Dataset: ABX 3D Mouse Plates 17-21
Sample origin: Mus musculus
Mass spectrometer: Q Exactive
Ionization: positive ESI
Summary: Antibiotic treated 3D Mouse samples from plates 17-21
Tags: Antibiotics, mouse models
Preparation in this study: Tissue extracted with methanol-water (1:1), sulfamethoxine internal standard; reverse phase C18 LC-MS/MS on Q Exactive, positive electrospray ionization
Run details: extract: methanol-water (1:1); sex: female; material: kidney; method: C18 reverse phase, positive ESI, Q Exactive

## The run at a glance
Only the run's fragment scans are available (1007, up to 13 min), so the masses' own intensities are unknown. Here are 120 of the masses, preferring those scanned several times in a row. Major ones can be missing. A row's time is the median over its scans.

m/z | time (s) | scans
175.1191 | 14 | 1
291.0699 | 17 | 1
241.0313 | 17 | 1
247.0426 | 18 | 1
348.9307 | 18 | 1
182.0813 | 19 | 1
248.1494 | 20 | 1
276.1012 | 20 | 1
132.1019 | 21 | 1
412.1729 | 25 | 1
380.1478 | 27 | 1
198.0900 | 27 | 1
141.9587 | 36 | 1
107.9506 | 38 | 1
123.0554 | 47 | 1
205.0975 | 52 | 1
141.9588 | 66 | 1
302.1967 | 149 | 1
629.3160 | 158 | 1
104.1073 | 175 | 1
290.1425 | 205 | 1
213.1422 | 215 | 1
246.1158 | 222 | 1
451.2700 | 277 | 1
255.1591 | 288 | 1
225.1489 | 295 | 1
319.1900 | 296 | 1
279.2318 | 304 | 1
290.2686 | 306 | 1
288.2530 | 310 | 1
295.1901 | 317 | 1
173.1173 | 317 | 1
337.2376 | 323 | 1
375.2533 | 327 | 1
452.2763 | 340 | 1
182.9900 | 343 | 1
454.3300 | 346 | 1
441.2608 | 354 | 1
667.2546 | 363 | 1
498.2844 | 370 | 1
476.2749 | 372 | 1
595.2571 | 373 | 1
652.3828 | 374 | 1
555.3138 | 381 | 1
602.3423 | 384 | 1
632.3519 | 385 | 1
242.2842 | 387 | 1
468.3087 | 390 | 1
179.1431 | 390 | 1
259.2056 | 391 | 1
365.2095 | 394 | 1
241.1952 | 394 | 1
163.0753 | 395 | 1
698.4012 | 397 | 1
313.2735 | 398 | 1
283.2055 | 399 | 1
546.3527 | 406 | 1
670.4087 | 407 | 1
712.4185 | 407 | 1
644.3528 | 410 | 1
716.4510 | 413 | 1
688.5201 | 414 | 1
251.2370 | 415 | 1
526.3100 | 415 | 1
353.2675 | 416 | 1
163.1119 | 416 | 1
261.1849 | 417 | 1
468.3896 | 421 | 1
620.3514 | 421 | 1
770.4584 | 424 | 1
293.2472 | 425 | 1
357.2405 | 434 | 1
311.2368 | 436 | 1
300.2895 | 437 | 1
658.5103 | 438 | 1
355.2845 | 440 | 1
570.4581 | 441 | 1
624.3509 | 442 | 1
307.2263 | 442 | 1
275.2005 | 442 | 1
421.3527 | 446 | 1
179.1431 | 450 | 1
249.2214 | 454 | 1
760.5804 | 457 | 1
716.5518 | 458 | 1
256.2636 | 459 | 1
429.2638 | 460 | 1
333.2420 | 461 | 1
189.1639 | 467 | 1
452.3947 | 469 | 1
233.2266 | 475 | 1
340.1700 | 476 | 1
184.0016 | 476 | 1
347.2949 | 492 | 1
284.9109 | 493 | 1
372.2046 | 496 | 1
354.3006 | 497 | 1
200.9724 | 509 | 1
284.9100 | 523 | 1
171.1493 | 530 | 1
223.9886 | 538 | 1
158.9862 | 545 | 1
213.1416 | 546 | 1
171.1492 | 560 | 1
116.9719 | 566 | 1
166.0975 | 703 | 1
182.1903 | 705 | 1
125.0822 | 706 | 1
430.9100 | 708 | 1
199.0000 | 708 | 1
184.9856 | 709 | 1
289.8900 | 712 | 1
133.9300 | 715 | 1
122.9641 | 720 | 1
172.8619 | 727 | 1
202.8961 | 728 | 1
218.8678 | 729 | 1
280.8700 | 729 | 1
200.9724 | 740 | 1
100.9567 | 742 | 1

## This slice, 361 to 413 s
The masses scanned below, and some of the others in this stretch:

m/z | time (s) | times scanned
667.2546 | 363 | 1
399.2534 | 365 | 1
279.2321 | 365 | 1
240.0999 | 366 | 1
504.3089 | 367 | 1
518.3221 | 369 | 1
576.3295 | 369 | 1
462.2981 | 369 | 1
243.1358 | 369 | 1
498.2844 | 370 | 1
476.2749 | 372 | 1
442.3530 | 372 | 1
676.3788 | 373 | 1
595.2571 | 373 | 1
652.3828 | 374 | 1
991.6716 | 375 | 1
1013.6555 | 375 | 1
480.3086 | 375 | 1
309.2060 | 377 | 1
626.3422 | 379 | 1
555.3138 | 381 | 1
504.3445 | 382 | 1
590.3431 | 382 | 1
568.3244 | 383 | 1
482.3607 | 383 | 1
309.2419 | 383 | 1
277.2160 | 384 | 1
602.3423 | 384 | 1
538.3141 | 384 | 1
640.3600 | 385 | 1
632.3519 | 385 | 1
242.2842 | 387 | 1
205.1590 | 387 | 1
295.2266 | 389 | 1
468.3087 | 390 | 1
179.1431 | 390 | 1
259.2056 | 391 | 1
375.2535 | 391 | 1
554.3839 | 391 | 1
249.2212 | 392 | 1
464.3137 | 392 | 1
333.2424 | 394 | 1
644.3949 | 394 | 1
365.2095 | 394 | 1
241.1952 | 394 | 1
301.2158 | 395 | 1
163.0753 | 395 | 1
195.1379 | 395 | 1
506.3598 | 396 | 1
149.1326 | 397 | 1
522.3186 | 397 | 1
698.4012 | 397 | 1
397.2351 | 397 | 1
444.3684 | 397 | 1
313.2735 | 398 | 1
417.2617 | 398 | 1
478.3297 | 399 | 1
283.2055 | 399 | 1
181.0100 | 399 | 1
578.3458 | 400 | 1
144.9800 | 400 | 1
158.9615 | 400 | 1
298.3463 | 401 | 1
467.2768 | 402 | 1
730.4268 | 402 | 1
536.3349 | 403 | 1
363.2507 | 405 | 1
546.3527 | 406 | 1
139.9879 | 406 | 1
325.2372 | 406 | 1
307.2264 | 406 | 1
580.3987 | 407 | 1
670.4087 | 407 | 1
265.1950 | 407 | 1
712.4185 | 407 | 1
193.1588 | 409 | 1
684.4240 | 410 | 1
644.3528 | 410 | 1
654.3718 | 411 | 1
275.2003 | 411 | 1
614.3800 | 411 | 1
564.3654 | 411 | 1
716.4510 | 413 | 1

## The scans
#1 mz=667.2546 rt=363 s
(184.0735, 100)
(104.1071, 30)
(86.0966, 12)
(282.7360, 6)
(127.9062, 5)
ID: Fragments with one fitting formula: 104.1071 C5H14NO+, 86.0966 C5H12N+. Commonly read as 104.1071 (choline), though other structures fit. Formula: undetermined. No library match.

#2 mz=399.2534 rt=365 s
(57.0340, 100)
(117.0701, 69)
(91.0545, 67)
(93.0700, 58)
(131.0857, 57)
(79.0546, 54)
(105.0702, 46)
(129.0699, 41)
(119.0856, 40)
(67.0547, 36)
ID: Ion formula C25H35O4+; adduct and structure open. (p = 0.96).
Assigned peaks: 57.0340 C3H5O+ | 67.0547 C5H7+ | 79.0546 C6H7+ | 91.0545 C7H7+ | 93.0700 C7H9+ | 105.0702 C8H9+ | 117.0701 C9H9+ | 119.0856 C9H11+ | 129.0699 C10H9+ | 131.0857 C10H11+

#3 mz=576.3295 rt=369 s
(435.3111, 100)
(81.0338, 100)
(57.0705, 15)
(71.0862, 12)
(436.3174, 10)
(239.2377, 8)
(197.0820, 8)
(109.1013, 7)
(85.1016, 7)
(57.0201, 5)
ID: Ion formula C28H51NO9P+; adduct and structure open. (p = 0.90).
Assigned peaks: 57.0705 C4H9+ | 71.0862 C5H11+ | 81.0338 C5H5O+ | 85.1016 C6H13+ | 109.1013 C8H13+ | 197.0820 C10H13O4+ | 239.2377 C16H31O+ | 435.3111 C26H43O5+ | 436.3174 C22H47NO5P+

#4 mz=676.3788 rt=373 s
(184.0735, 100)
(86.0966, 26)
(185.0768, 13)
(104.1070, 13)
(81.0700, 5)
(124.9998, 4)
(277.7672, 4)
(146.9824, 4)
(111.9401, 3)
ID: Fragments with one fitting formula: 104.1070 C5H14NO+, 86.0966 C5H12N+. Ranked ion formulas (unconfirmed): C33H55N3NaO10+ 0.28. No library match.

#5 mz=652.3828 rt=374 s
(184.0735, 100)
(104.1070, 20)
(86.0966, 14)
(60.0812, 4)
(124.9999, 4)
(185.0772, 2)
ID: Tentative composition C31H59NO11P+.
Assigned peaks: 60.0812 C3H10N+ | 86.0966 C5H12N+ | 104.1070 C5H14NO+ | 124.9999 C2H6O4P+ | 184.0735 C5H15NO4P+

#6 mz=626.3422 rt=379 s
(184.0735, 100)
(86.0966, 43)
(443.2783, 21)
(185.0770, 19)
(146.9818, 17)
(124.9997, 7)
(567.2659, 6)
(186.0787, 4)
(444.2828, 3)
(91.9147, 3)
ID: Tentative composition C30H54NNaO9P+. (p = 0.83).
Assigned peaks: 86.0966 C5H12N+ | 146.9818 C2H5NaO4P+

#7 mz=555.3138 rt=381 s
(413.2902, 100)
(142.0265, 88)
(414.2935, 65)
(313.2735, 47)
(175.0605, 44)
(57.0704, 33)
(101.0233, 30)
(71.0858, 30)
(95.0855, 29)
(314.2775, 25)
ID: Mass differences fit C2H8NO4P to 414.2935. Fragments with one fitting formula: 101.0233 C4H5O3+, 95.0855 C7H11+, 71.0858 C5H11+, 57.0704 C4H9+. Formula: undetermined. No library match.

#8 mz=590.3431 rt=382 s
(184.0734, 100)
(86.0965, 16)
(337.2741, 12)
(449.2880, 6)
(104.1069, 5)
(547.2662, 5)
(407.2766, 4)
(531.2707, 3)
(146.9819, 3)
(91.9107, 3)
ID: Tentative composition C29H53NO9P+.
Assigned peaks: 86.0965 C5H12N+ | 104.1069 C5H14NO+ | 184.0734 C5H15NO4P+ | 337.2741 C21H37O3+

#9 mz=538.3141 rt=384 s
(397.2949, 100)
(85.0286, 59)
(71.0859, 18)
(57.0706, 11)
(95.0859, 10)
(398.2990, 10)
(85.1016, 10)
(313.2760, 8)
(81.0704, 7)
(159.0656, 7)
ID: Ion formula C25H49NO9P+; adduct and structure open. (p = 0.95).
Assigned peaks: 57.0706 C4H9+ | 71.0859 C5H11+ | 81.0704 C6H9+ | 85.0286 C4H5O2+ | 85.1016 C6H13+ | 95.0859 C7H11+ | 159.0656 C7H11O4+ | 397.2949 C23H41O5+

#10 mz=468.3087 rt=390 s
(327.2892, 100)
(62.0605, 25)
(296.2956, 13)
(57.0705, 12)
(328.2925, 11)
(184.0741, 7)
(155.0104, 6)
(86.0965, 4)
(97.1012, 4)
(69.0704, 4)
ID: Ion formula C22H47NO7P+; adduct and structure open. (p = 1.00).
Assigned peaks: 57.0705 C4H9+ | 62.0605 C2H8NO+ | 69.0704 C5H9+ | 86.0965 C5H12N+ | 97.1012 C7H13+ | 155.0104 C3H8O5P+ | 184.0741 C5H15NO4P+ | 296.2956 C19H38NO+ | 327.2892 C20H39O3+

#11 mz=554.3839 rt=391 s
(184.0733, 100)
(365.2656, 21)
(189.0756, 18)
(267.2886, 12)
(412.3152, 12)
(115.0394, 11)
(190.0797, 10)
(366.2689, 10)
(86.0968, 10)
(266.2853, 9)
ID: Fragments with one fitting formula: 115.0394 C5H7O3+, 86.0968 C5H12N+. Formula: undetermined. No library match.

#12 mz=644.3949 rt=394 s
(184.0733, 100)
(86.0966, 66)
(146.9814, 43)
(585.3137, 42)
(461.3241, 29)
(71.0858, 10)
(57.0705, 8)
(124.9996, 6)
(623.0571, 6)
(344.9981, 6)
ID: Fragments with one fitting formula: 86.0966 C5H12N+, 71.0858 C5H11+, 57.0705 C4H9+. Formula: undetermined. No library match.

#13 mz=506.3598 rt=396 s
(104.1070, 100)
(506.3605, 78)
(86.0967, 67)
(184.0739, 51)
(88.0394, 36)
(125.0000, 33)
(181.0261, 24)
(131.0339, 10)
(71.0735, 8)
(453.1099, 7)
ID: C26H53NO6P+; most likely C26H52NO6P as [M+H]+. No structure assigned. (p = 0.91).
Assigned peaks: 86.0967 C5H12N+ | 88.0394 C3H6NO2+ | 104.1070 C5H14NO+ | 125.0000 C2H6O4P+ | 181.0261 C5H10O5P+ | 184.0739 C5H15NO4P+ | 506.3605 C26H53NO6P+ (precursor)

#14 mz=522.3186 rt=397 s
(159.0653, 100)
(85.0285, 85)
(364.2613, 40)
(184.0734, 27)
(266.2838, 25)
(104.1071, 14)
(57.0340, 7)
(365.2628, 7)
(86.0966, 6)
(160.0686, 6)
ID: Tentatively the lipid PE O-20:2;O (C25H48NO8P, [M+H]+). (p = 0.91).
Assigned peaks: 57.0340 C3H5O+ | 85.0285 C4H5O2+ | 86.0966 C5H12N+ | 104.1071 C5H14NO+ | 159.0653 C7H11O4+ | 184.0734 C5H15NO4P+ | 266.2838 C18H36N+ | 364.2613 C18H39NO4P+

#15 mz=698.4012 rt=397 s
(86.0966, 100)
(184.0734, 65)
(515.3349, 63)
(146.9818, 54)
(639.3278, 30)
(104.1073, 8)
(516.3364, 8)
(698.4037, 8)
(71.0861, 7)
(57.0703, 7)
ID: C34H62NNaO10P+; most likely C34H62NO10P as [M+Na]+. No structure assigned. (p = 0.94).
Assigned peaks: 57.0703 C4H9+ | 71.0861 C5H11+ | 86.0966 C5H12N+ | 104.1073 C5H14NO+ | 146.9818 C2H5NaO4P+ | 639.3278 C31H53NaO10P+ (loss of C3H9N) | 698.4037 C34H62NNaO10P+ (precursor)

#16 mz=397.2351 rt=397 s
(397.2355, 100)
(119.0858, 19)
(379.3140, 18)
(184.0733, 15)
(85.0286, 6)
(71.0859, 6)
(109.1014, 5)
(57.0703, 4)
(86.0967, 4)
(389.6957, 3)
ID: Fragments with one fitting formula: 119.0858 C9H11+, 109.1014 C8H13+, 86.0967 C5H12N+, 85.0286 C4H5O2+, 71.0859 C5H11+, 57.0703 C4H9+. Formula: undetermined. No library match.

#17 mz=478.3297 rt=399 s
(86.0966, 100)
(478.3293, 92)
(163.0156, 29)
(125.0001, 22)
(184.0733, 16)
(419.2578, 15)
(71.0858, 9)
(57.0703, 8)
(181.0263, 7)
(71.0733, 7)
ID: Likely the lipid LPC 16:0 (C24H50NO7P, [M+H-H2O]+). (p = 0.70).
Assigned peaks: 57.0703 C4H9+ | 71.0858 C5H11+ | 86.0966 C5H12N+ | 125.0001 C2H6O4P+ | 163.0156 C5H8O4P+ | 181.0263 C5H10O5P+ | 184.0733 C5H15NO4P+ | 419.2578 C21H40O6P+ (loss of C3H9N) | 478.3293 C24H49NO6P+ (precursor)

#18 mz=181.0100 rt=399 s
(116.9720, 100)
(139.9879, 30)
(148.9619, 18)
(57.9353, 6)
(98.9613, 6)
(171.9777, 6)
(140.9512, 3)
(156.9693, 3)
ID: Likely inorganic or metal-containing ion. (p = 0.80)

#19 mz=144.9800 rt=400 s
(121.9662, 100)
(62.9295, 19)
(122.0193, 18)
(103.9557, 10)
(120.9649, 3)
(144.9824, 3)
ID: Likely inorganic or metal-containing ion. (p = 0.80)

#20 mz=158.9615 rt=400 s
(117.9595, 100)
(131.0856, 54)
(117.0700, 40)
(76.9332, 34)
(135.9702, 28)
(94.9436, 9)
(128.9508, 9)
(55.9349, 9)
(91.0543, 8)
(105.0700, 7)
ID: Likely salt cluster ion. (p = 0.80)

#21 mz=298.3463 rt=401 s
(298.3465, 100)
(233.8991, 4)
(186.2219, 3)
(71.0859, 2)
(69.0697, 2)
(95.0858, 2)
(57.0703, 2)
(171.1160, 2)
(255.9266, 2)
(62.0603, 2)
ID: Tentative composition C20H44N+. This scan alone may not settle the call.

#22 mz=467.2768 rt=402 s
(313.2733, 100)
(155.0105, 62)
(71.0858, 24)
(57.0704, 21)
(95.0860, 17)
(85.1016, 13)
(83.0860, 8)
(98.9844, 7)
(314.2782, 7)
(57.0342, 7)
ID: Tentative composition C22H44O8P+. (p = 0.68).
Assigned peaks: 57.0342 C3H5O+ | 57.0704 C4H9+ | 71.0858 C5H11+ | 83.0860 C6H11+ | 85.1016 C6H13+ | 95.0860 C7H11+ | 98.9844 H4O4P+ | 155.0105 C3H8O5P+ | 313.2733 C19H37O3+

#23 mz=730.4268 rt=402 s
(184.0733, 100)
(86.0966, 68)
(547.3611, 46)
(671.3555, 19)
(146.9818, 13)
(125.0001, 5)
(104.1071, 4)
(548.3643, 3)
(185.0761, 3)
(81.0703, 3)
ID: Tentative composition C35H66NNaO11P+. (p = 0.89).
Assigned peaks: 86.0966 C5H12N+ | 146.9818 C2H5NaO4P+ | 671.3555 C32H57NaO11P+ (loss of C3H9N)

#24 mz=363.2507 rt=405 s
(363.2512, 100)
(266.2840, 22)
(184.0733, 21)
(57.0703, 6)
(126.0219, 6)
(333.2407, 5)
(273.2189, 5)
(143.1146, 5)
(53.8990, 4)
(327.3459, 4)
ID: Mass differences fit CH2O to 333.2407. Fragments with one fitting formula: 57.0703 C4H9+. Formula: undetermined. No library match.

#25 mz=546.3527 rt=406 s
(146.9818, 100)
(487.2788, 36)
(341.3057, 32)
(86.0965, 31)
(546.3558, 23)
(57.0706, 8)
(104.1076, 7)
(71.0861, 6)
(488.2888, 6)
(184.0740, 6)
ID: C26H54NNaO7P+; most likely C26H54NO7P as [M+Na]+. No structure assigned. (p = 0.99). Likely class: Glycerophospholipids.
Assigned peaks: 57.0706 C4H9+ | 71.0861 C5H11+ | 86.0965 C5H12N+ | 104.1076 C5H14NO+ | 146.9818 C2H5NaO4P+ | 341.3057 C21H41O3+ | 487.2788 C23H45NaO7P+ (loss of C3H9N) | 546.3558 C26H54NNaO7P+ (precursor)

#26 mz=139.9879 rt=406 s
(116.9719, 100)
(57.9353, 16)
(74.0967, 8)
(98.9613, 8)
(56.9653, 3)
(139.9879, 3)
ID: Likely inorganic or metal-containing ion. This scan alone may not settle the call. (p = 0.78)

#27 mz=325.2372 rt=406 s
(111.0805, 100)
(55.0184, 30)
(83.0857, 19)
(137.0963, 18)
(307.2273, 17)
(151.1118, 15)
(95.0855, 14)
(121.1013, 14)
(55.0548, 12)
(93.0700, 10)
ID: Tentatively the lipid FA 18:3;O2 methyl ester (C19H32O4, [M+H]+). (p = 0.53).
Assigned peaks: 55.0184 C3H3O+ | 55.0548 C4H7+ | 83.0857 C6H11+ | 93.0700 C7H9+ | 95.0855 C7H11+ | 111.0805 C7H11O+ | 121.1013 C9H13+ | 137.0963 C9H13O+ | 151.1118 C10H15O+ | 307.2273 C19H31O3+ (loss of H2O)

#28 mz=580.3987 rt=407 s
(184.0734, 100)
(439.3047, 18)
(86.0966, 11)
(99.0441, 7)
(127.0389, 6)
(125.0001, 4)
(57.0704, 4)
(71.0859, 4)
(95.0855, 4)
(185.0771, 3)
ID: Likely the lipid PC 21:0 (C29H58NO8P, [M+H]+). (p = 0.73).
Assigned peaks: 57.0704 C4H9+ | 86.0966 C5H12N+ | 99.0441 C5H7O2+ | 125.0001 C2H6O4P+ | 127.0389 C6H7O3+ | 184.0734 C5H15NO4P+

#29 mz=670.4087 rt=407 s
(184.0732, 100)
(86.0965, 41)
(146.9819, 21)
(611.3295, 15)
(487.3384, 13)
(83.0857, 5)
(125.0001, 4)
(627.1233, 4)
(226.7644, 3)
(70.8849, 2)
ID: Tentative composition C35H61NO9P+. This ion alone may not settle the call. (p = 0.52).
Assigned peaks: 83.0857 C6H11+ | 86.0965 C5H12N+ | 125.0001 C2H6O4P+ | 184.0732 C5H15NO4P+ | 487.3384 C23H52O8P+

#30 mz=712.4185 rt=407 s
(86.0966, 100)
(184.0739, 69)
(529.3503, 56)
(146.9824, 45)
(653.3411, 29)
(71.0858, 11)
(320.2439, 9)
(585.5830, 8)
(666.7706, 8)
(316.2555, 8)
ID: Tentative composition C35H64NNaO10P+.
Assigned peaks: 71.0858 C5H11+ | 86.0966 C5H12N+ | 146.9824 C2H5NaO4P+ | 320.2439 C16H34NO5+ | 653.3411 C32H55NaO10P+ (loss of C3H9N)

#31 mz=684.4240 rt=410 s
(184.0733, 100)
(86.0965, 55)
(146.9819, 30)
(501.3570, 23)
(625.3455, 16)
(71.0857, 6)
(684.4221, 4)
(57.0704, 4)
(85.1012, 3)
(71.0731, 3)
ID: Fragments with one fitting formula: 86.0965 C5H12N+, 71.0857 C5H11+. Formula: undetermined. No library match.

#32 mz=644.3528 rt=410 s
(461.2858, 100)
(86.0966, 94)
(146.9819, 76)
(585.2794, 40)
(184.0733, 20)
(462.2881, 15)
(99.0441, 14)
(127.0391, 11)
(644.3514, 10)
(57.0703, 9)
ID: Tentative composition C30H56NNaO10P+. (p = 0.73).
Assigned peaks: 57.0703 C4H9+ | 86.0966 C5H12N+ | 99.0441 C5H7O2+ | 127.0391 C6H7O3+ | 146.9819 C2H5NaO4P+ | 585.2794 C27H47NaO10P+ (loss of C3H9N) | 644.3514 C30H56NNaO10P+ (precursor)

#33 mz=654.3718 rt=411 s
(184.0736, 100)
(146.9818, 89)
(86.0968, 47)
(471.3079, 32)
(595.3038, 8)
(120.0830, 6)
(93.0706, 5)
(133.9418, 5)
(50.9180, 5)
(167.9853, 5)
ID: Tentative composition C32H58NNaO9P+. This ion alone may not settle the call. (p = 0.57).
Assigned peaks: 86.0968 C5H12N+ | 93.0706 C7H9+ | 146.9818 C2H5NaO4P+

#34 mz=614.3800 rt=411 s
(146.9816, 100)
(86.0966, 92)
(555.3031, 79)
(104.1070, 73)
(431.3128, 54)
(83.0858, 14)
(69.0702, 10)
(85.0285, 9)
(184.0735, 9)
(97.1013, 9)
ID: Lipid PC 22:1 (C30H58NO8P, [M+Na]+); chains and positions are not fixed. (p = 0.92).
Assigned peaks: 69.0702 C5H9+ | 83.0858 C6H11+ | 85.0285 C4H5O2+ | 86.0966 C5H12N+ | 97.1013 C7H13+ | 104.1070 C5H14NO+ | 146.9816 C2H5NaO4P+ | 431.3128 C25H44NaO4+

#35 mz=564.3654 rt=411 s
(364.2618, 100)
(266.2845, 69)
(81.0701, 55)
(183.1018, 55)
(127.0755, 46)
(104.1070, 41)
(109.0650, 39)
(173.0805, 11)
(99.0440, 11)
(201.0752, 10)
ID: Likely the lipid PE 23:1 (C28H54NO8P, [M+H]+). This scan alone may not settle the call. (p = 0.77).
Assigned peaks: 81.0701 C6H9+ | 99.0440 C5H7O2+ | 104.1070 C5H14NO+ | 109.0650 C7H9O+ | 127.0755 C7H11O2+ | 173.0805 C8H13O4+ | 183.1018 C10H15O3+ | 201.0752 C9H13O5+ | 266.2845 C18H36N+ | 364.2618 C18H39NO4P+

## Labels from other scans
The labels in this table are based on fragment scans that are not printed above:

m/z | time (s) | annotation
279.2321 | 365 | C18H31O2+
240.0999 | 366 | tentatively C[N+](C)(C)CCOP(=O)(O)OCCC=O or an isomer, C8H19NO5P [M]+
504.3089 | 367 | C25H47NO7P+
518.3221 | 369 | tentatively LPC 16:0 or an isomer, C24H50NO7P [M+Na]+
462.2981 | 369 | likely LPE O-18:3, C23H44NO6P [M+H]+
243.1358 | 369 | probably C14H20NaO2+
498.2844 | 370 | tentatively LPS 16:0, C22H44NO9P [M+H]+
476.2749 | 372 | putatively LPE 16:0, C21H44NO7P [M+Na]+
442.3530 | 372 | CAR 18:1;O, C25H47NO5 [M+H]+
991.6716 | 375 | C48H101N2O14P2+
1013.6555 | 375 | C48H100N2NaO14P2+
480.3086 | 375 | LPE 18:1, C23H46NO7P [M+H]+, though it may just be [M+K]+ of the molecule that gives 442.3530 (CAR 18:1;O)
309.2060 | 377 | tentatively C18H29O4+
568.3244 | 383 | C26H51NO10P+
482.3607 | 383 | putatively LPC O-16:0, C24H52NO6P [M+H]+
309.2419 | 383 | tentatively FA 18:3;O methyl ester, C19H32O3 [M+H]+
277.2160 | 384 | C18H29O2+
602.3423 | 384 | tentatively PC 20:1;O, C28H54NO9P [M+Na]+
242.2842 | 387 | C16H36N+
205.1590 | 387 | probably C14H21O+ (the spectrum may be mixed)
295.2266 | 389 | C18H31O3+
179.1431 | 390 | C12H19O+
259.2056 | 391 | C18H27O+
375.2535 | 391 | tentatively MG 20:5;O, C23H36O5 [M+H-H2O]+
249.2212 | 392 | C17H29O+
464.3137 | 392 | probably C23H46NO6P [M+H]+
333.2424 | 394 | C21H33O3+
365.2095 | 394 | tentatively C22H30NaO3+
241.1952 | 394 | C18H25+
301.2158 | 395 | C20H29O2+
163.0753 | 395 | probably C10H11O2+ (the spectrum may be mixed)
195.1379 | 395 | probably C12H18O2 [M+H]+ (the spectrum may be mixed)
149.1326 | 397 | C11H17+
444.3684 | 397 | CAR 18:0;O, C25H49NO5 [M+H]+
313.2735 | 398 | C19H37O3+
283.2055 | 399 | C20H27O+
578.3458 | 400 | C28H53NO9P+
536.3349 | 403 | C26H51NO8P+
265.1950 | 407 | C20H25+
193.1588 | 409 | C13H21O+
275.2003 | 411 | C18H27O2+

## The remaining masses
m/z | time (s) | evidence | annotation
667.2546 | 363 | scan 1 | not assigned
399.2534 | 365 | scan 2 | C25H35O4+
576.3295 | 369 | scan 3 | C28H51NO9P+
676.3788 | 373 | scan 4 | not assigned
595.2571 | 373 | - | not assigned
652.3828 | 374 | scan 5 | tentatively C31H59NO11P+
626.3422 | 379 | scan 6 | tentatively C30H54NNaO9P+
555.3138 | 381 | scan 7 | not assigned
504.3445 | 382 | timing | probably [M+Na]+ of the molecule that gives 482.3607 (putatively LPC O-16:0)
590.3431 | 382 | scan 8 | tentatively C29H53NO9P+
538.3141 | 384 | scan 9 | C25H49NO9P+
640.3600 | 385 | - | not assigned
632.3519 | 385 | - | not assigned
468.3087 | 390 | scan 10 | C22H47NO7P+
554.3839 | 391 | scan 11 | not assigned
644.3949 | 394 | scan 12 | not assigned
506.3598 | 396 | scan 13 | probably C26H52NO6P [M+H]+
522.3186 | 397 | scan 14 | tentatively PE O-20:2;O, C25H48NO8P [M+H]+
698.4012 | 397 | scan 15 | probably C34H62NO10P [M+Na]+
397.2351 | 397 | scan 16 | not assigned
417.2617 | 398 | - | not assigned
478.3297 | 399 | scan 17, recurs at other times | likely LPC 16:0, C24H50NO7P [M+H-H2O]+ (perhaps background, or a peak's tail)
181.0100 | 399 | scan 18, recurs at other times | probably an inorganic or metal-containing ion (perhaps background, or a peak's tail)
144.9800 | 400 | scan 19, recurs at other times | probably an inorganic or metal-containing ion (perhaps background, or a peak's tail)
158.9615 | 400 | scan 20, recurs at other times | probably a salt cluster ion (perhaps background, or a peak's tail)
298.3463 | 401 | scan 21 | tentatively C20H44N+
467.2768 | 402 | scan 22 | tentatively C22H44O8P+
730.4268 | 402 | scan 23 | tentatively C35H66NNaO11P+
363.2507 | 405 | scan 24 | not assigned
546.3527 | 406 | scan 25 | probably C26H54NO7P [M+Na]+
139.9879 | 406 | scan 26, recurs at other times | probably an inorganic or metal-containing ion (perhaps background, or a peak's tail)
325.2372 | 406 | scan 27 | tentatively FA 18:3;O2 methyl ester, C19H32O4 [M+H]+
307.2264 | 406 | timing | probably [M+H-H2O]+ of the molecule that gives 325.2372 (tentatively FA 18:3;O2 methyl ester)
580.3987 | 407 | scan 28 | likely PC 21:0, C29H58NO8P [M+H]+
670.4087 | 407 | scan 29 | tentatively C35H61NO9P+
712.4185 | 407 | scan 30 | tentatively C35H64NNaO10P+
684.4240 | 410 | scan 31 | not assigned
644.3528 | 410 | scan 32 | tentatively C30H56NNaO10P+
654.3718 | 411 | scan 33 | tentatively C32H58NNaO9P+
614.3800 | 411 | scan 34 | PC 22:1, C30H58NO8P [M+Na]+
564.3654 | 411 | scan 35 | likely PE 23:1, C28H54NO8P [M+H]+
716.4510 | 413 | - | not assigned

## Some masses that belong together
- At 383 s, 2 masses probably come from one molecule, putatively LPC O-16:0 (C24H52NO6P): 482.3607 [M+H]+ and 504.3445 [M+Na]+.
- At 406 s, 2 masses probably come from one molecule, tentatively FA 18:3;O2 methyl ester (C19H32O4): 325.2372 [M+H]+ and 307.2264 [M+H-H2O]+.